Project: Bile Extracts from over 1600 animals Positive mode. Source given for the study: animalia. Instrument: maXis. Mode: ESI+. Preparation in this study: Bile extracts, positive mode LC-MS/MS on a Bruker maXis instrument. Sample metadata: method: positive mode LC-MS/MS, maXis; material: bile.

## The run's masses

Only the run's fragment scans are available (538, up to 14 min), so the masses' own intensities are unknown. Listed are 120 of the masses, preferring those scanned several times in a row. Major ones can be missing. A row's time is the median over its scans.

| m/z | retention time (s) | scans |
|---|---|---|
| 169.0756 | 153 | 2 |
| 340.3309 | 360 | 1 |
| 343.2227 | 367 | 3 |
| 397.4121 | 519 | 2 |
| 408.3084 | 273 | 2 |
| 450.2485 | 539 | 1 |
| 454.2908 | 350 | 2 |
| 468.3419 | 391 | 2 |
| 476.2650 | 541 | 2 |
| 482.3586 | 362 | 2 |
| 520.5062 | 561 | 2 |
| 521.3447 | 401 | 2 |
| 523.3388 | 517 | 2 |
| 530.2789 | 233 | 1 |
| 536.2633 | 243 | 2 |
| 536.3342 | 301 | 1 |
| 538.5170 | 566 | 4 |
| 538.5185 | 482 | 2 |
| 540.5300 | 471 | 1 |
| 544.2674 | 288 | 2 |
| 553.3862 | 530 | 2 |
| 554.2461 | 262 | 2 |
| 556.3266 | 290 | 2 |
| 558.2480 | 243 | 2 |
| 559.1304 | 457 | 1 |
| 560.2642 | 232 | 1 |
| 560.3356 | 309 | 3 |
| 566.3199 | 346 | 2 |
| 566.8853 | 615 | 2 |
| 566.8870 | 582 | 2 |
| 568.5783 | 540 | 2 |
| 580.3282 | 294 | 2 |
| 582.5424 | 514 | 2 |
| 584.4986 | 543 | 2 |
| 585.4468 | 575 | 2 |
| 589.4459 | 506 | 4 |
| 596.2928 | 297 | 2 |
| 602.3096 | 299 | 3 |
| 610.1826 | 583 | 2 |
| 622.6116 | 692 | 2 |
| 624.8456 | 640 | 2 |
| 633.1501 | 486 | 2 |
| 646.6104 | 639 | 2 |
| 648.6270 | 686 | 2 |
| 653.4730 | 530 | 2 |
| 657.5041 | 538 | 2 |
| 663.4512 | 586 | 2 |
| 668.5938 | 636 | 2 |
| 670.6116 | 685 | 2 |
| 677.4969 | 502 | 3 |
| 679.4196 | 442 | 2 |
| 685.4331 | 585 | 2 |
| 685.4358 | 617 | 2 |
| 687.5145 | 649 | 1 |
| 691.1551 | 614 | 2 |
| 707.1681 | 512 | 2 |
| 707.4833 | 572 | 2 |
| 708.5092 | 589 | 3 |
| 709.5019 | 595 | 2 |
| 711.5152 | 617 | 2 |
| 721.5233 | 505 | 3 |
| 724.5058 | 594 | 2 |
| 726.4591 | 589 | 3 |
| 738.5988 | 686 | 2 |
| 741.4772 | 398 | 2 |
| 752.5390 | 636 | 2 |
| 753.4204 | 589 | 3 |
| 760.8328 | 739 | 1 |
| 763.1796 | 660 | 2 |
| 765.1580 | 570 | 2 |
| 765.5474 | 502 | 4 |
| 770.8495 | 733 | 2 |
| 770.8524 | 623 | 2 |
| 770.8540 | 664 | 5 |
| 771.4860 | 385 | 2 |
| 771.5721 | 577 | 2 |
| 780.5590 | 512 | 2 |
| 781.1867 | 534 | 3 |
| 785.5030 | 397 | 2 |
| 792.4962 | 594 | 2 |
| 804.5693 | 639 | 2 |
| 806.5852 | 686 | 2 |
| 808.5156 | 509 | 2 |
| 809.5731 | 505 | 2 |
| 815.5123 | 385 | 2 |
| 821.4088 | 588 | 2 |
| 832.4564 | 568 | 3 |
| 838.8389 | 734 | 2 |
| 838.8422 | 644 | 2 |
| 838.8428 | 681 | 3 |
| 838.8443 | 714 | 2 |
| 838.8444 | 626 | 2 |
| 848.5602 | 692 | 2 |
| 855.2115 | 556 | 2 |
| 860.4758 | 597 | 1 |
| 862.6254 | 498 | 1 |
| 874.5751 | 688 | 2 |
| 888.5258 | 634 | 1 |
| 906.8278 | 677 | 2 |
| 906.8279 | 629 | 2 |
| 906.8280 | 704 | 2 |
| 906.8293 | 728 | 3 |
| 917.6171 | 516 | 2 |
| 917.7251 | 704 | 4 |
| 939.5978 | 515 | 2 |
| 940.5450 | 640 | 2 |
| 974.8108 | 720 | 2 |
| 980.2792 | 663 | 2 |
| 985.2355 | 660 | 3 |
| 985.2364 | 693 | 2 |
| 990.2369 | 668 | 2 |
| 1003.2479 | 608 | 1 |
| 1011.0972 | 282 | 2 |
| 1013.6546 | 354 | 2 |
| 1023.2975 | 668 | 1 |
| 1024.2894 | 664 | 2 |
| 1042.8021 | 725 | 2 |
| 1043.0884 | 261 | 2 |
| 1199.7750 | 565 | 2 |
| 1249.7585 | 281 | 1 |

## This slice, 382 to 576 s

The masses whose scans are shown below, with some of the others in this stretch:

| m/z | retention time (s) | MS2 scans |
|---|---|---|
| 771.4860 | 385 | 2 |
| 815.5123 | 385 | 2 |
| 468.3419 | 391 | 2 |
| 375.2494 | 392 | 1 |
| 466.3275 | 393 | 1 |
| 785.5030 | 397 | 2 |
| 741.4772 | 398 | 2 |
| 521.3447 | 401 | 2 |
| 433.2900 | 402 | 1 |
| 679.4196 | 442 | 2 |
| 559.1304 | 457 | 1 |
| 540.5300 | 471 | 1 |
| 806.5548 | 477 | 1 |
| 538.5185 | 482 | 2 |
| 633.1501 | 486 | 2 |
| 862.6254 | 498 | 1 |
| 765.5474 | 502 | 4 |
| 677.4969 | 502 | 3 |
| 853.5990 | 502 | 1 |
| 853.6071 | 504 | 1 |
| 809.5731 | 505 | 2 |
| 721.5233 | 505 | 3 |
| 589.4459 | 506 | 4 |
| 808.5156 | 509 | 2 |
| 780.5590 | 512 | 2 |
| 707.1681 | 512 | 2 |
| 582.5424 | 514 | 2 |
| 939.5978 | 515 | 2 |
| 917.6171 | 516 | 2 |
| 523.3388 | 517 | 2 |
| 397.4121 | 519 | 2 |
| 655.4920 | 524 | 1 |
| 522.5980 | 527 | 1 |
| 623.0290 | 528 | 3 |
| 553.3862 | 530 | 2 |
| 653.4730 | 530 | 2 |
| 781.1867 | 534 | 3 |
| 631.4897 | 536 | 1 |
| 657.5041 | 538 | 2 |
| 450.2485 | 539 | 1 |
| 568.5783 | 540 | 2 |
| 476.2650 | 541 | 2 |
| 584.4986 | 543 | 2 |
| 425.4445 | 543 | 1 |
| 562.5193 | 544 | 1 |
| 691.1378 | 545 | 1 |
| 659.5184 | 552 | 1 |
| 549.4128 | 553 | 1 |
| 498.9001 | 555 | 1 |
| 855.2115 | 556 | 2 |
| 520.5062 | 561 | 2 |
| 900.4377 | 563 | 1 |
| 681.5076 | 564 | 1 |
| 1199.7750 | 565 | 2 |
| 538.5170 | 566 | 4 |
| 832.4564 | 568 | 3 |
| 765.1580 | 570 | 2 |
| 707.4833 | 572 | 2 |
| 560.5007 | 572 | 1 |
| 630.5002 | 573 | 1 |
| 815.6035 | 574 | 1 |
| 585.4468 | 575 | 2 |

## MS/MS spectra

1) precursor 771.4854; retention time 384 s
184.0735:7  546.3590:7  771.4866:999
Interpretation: A weak lead: PS 34:5, C40H68NO10P, [M+NH4]+. This scan alone may not settle the call. Estimated probability 0.66.

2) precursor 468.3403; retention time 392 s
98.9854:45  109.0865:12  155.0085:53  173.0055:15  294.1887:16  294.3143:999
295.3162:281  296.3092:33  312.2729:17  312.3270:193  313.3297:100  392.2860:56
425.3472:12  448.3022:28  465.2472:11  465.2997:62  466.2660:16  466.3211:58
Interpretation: Likely the lipid LPE O-18:0 (C23H50NO6P, [M+H]+). Estimated probability 0.88.
Fragment ions:
  312.3270 C20H42NO+
  294.3143 C20H40N+
  155.0085 C3H8O5P+
  98.9854 H4O4P+

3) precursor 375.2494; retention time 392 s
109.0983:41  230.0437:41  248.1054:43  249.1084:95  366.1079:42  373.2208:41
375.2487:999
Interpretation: Best ion formula, uncertain: C23H35O4+. This scan alone may not settle the call.

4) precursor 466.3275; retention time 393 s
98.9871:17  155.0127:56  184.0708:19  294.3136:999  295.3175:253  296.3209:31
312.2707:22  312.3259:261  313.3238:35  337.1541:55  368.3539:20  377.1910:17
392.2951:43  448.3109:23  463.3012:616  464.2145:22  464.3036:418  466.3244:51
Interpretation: C23H49NO6P+; most likely C23H48NO6P as [M+H]+. No structure assigned.

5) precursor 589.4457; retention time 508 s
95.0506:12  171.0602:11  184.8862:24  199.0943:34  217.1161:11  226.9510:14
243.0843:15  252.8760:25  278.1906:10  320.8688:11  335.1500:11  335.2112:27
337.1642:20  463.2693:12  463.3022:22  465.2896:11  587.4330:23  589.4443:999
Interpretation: Best ion formula, uncertain: C36H61O6+.

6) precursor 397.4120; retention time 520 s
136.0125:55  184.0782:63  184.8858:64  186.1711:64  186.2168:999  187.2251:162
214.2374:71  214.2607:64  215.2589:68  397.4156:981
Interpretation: Best ion formula, uncertain: C25H53N2O+. This scan alone may not settle the call. Much of the strong signal is not assigned to this ion.

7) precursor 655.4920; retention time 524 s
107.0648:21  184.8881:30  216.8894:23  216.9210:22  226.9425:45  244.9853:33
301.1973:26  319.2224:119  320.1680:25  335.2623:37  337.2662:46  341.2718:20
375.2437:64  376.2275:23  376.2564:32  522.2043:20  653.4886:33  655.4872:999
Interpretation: Best ion formula, uncertain: C39H68NaO6+. This scan alone may not settle the call.

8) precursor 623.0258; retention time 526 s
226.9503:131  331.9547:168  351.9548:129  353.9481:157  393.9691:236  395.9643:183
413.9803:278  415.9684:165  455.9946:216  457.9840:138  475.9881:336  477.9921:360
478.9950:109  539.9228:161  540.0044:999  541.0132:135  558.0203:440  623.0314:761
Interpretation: Likely inorganic or metal-containing ion. This scan alone may not settle the call. Estimated probability 0.76.

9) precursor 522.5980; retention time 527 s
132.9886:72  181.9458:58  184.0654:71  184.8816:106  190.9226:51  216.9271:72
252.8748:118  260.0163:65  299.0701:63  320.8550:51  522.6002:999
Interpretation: Best ion formula, uncertain: C36H76N+. This scan alone may not settle the call.

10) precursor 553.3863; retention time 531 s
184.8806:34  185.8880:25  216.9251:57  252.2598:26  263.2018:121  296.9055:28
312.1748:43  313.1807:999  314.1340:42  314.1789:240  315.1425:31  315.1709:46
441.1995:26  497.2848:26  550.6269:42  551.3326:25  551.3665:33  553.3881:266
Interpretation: Best ion formula, uncertain: C30H58NaO5S+. Estimated probability 0.67.
Possible structures for C30H58O5S [M+Na]+ (probability):
  Didodecyl 3,3'-sulphinylbispropionate, CCCCCCCCCCCCOC(=O)CC[S+]([O-])CCC(=O)OCCCCCCCCCCCC, p=0.35
  none of these, p=0.65

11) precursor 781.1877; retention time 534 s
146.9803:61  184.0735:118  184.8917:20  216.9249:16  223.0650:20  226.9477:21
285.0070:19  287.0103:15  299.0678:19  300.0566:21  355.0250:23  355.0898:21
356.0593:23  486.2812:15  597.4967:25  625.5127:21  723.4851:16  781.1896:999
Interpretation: Likely siloxane background ion. This scan alone may not settle the call. Estimated probability 0.93.

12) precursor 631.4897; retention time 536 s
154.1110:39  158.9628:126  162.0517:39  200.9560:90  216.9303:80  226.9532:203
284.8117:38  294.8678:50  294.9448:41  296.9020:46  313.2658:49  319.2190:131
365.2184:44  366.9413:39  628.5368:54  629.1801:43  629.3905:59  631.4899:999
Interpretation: Best ion formula, uncertain: C39H67O6+. This scan alone may not settle the call.

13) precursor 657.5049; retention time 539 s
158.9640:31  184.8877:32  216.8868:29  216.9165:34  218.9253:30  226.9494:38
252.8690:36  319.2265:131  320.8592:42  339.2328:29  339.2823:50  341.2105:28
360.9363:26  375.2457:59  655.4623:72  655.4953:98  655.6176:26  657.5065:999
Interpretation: Best ion formula, uncertain: C39H70NaO6+. This scan alone may not settle the call.

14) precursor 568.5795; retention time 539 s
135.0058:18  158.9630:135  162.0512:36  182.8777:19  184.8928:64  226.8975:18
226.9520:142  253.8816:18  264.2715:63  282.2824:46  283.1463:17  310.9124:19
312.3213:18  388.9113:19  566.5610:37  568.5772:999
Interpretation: Likely inorganic or metal-containing ion. This scan alone may not settle the call. Estimated probability 0.70.

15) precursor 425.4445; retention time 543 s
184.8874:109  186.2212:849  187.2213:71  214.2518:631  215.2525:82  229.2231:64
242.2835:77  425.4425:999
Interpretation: [M+H]+ of C27H56N2O; probably 1-dodecyl-3-tetradecylurea, CCCCCCCCCCCCCCNC(=O)NCCCCCCCCCCCC or a near isomer. Estimated probability 0.74.
Fragment ions:
  425.4425 precursor
  242.2835 C16H36N+
  214.2518 C14H32N+
  186.2212 C12H28N+

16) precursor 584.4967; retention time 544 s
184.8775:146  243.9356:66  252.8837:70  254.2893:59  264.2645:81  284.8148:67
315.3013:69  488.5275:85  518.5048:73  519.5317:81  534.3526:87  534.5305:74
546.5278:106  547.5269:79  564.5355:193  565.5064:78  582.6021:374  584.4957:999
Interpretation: Best ion formula, uncertain: C38H66NO3+. This scan alone may not settle the call.

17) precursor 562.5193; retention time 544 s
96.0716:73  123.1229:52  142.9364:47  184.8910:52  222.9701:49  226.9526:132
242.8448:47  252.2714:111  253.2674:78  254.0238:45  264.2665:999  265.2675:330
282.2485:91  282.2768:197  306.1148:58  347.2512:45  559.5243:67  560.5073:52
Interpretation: The fragments point to ceramide: Cer 18:1;O2/18:2, C36H67NO3, [M+H]+. Double-bond positions are not determined.
Fragment ions:
  282.2768 C18H36NO+
  264.2665 C18H34N+

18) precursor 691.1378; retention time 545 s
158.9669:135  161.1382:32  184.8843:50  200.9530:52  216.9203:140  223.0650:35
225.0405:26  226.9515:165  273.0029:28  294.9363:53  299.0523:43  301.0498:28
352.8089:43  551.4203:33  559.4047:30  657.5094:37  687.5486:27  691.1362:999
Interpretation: Likely inorganic or metal-containing ion. This scan alone may not settle the call. Estimated probability 0.77.

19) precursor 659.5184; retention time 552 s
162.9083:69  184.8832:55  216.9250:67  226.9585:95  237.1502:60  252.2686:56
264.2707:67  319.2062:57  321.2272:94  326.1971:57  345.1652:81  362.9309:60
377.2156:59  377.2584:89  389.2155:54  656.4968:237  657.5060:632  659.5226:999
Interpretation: Composition C39H72NaO6+; not identified further. This scan alone may not settle the call.

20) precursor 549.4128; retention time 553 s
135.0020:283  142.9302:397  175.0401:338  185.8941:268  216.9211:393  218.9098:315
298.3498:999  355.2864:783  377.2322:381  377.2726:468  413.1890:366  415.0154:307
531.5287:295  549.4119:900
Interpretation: Composition C31H58NaO6+; not identified further. This scan alone may not settle the call. Much of the strong signal is not assigned to this ion.

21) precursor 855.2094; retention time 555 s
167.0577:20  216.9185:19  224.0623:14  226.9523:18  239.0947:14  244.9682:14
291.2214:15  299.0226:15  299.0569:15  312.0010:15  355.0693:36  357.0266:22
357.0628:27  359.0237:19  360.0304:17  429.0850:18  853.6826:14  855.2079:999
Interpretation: Best ion formula, uncertain: C42H40NaO18+. This scan alone may not settle the call. Estimated probability 0.77.

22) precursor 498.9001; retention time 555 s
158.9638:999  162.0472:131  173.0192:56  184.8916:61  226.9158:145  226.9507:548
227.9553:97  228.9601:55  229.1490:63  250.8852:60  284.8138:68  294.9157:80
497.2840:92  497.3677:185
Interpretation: Likely salt cluster ion. Estimated probability 0.80.

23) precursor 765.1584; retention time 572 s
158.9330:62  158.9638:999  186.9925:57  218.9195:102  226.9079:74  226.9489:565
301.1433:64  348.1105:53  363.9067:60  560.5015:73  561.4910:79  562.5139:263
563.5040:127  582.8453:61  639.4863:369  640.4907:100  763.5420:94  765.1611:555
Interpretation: Likely siloxane background ion. This scan alone may not settle the call. Estimated probability 0.93.

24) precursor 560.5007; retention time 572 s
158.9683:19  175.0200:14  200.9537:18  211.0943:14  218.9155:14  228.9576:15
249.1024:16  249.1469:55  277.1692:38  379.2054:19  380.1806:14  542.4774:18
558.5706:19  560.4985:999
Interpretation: Best ion formula, uncertain: C36H66NO3+. This scan alone may not settle the call.

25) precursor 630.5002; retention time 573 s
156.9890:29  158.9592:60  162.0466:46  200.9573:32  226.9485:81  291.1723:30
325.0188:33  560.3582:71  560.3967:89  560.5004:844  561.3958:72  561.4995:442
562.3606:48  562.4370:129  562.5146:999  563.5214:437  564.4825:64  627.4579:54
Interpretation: Likely inorganic or metal-containing ion. Estimated probability 0.80.

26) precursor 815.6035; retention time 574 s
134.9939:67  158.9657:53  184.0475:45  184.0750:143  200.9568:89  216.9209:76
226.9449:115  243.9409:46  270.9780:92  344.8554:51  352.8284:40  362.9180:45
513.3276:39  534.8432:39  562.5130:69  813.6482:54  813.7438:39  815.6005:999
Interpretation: Best ion formula, uncertain: C48H84N2O6P+. This scan alone may not settle the call.

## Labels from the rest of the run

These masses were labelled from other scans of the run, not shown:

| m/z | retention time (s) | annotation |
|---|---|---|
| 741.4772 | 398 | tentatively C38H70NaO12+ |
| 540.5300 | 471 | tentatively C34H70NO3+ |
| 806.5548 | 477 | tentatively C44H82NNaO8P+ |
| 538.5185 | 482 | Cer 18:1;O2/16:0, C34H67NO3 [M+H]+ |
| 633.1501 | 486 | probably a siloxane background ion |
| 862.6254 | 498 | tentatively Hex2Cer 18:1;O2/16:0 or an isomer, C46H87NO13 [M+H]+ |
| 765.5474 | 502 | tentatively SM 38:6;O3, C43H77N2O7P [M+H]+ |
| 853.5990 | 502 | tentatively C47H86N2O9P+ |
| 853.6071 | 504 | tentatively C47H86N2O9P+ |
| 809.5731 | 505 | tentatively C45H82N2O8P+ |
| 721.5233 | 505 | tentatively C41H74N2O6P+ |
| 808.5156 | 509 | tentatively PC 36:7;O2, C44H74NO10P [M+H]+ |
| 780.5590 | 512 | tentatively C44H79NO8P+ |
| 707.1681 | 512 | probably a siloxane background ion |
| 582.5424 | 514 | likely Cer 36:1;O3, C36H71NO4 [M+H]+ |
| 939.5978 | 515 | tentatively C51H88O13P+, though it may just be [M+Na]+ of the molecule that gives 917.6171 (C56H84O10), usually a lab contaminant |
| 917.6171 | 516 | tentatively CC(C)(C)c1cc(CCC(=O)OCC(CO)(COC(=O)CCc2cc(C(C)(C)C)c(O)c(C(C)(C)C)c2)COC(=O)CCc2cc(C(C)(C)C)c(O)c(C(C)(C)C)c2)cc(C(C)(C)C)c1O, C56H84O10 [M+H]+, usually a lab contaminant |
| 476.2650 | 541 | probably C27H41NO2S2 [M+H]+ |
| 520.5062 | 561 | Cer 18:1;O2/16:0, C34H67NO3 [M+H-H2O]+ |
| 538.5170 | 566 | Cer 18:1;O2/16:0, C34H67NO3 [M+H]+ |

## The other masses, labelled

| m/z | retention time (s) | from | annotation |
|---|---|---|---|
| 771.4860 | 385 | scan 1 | tentatively PS 34:5, C40H68NO10P [M+NH4]+ |
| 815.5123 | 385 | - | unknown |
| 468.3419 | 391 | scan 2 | likely LPE O-18:0, C23H50NO6P [M+H]+ |
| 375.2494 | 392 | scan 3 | tentatively C23H35O4+ |
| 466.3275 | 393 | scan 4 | probably C23H48NO6P [M+H]+ |
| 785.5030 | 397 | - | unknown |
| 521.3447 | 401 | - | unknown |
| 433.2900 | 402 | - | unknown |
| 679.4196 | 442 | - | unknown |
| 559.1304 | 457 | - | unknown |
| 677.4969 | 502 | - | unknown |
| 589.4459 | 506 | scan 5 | tentatively C36H61O6+ |
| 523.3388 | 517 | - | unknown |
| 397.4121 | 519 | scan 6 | tentatively C25H53N2O+ (the spectrum may be mixed) |
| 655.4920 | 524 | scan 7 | tentatively C39H68NaO6+ |
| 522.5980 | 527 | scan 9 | tentatively C36H76N+ |
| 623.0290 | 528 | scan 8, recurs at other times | probably an inorganic or metal-containing ion (perhaps background, or a peak's tail) |
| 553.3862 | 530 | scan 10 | tentatively C30H58NaO5S+ |
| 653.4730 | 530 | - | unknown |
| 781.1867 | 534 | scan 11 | probably a siloxane background ion |
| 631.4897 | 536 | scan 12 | tentatively C39H67O6+ |
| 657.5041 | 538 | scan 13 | tentatively C39H70NaO6+ |
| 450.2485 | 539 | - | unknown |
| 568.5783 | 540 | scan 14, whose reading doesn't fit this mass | unknown |
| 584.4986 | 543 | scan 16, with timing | tentatively C38H66NO3+, though it may just be [M+Na]+ of the molecule that gives 562.5193 (Cer 18:1;O2/18:2) |
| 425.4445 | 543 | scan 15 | likely 1-dodecyl-3-tetradecylurea or an isomer, C27H56N2O [M+H]+, usually a lab contaminant |
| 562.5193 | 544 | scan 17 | Cer 18:1;O2/18:2, C36H67NO3 [M+H]+ |
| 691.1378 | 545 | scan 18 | probably an inorganic or metal-containing ion |
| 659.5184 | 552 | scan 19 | probably C39H72NaO6+ |
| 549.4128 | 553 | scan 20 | probably C31H58NaO6+ (the spectrum may be mixed) |
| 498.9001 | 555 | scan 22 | probably a salt cluster ion |
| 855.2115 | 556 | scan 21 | tentatively C42H40NaO18+ |
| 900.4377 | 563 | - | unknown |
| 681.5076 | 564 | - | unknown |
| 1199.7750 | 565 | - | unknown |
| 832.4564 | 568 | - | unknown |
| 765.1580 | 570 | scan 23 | probably a siloxane background ion |
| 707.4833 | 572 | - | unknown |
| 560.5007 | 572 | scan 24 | tentatively C36H66NO3+ |
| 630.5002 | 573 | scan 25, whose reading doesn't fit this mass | unknown |
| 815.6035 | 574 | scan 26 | tentatively C48H84N2O6P+ |
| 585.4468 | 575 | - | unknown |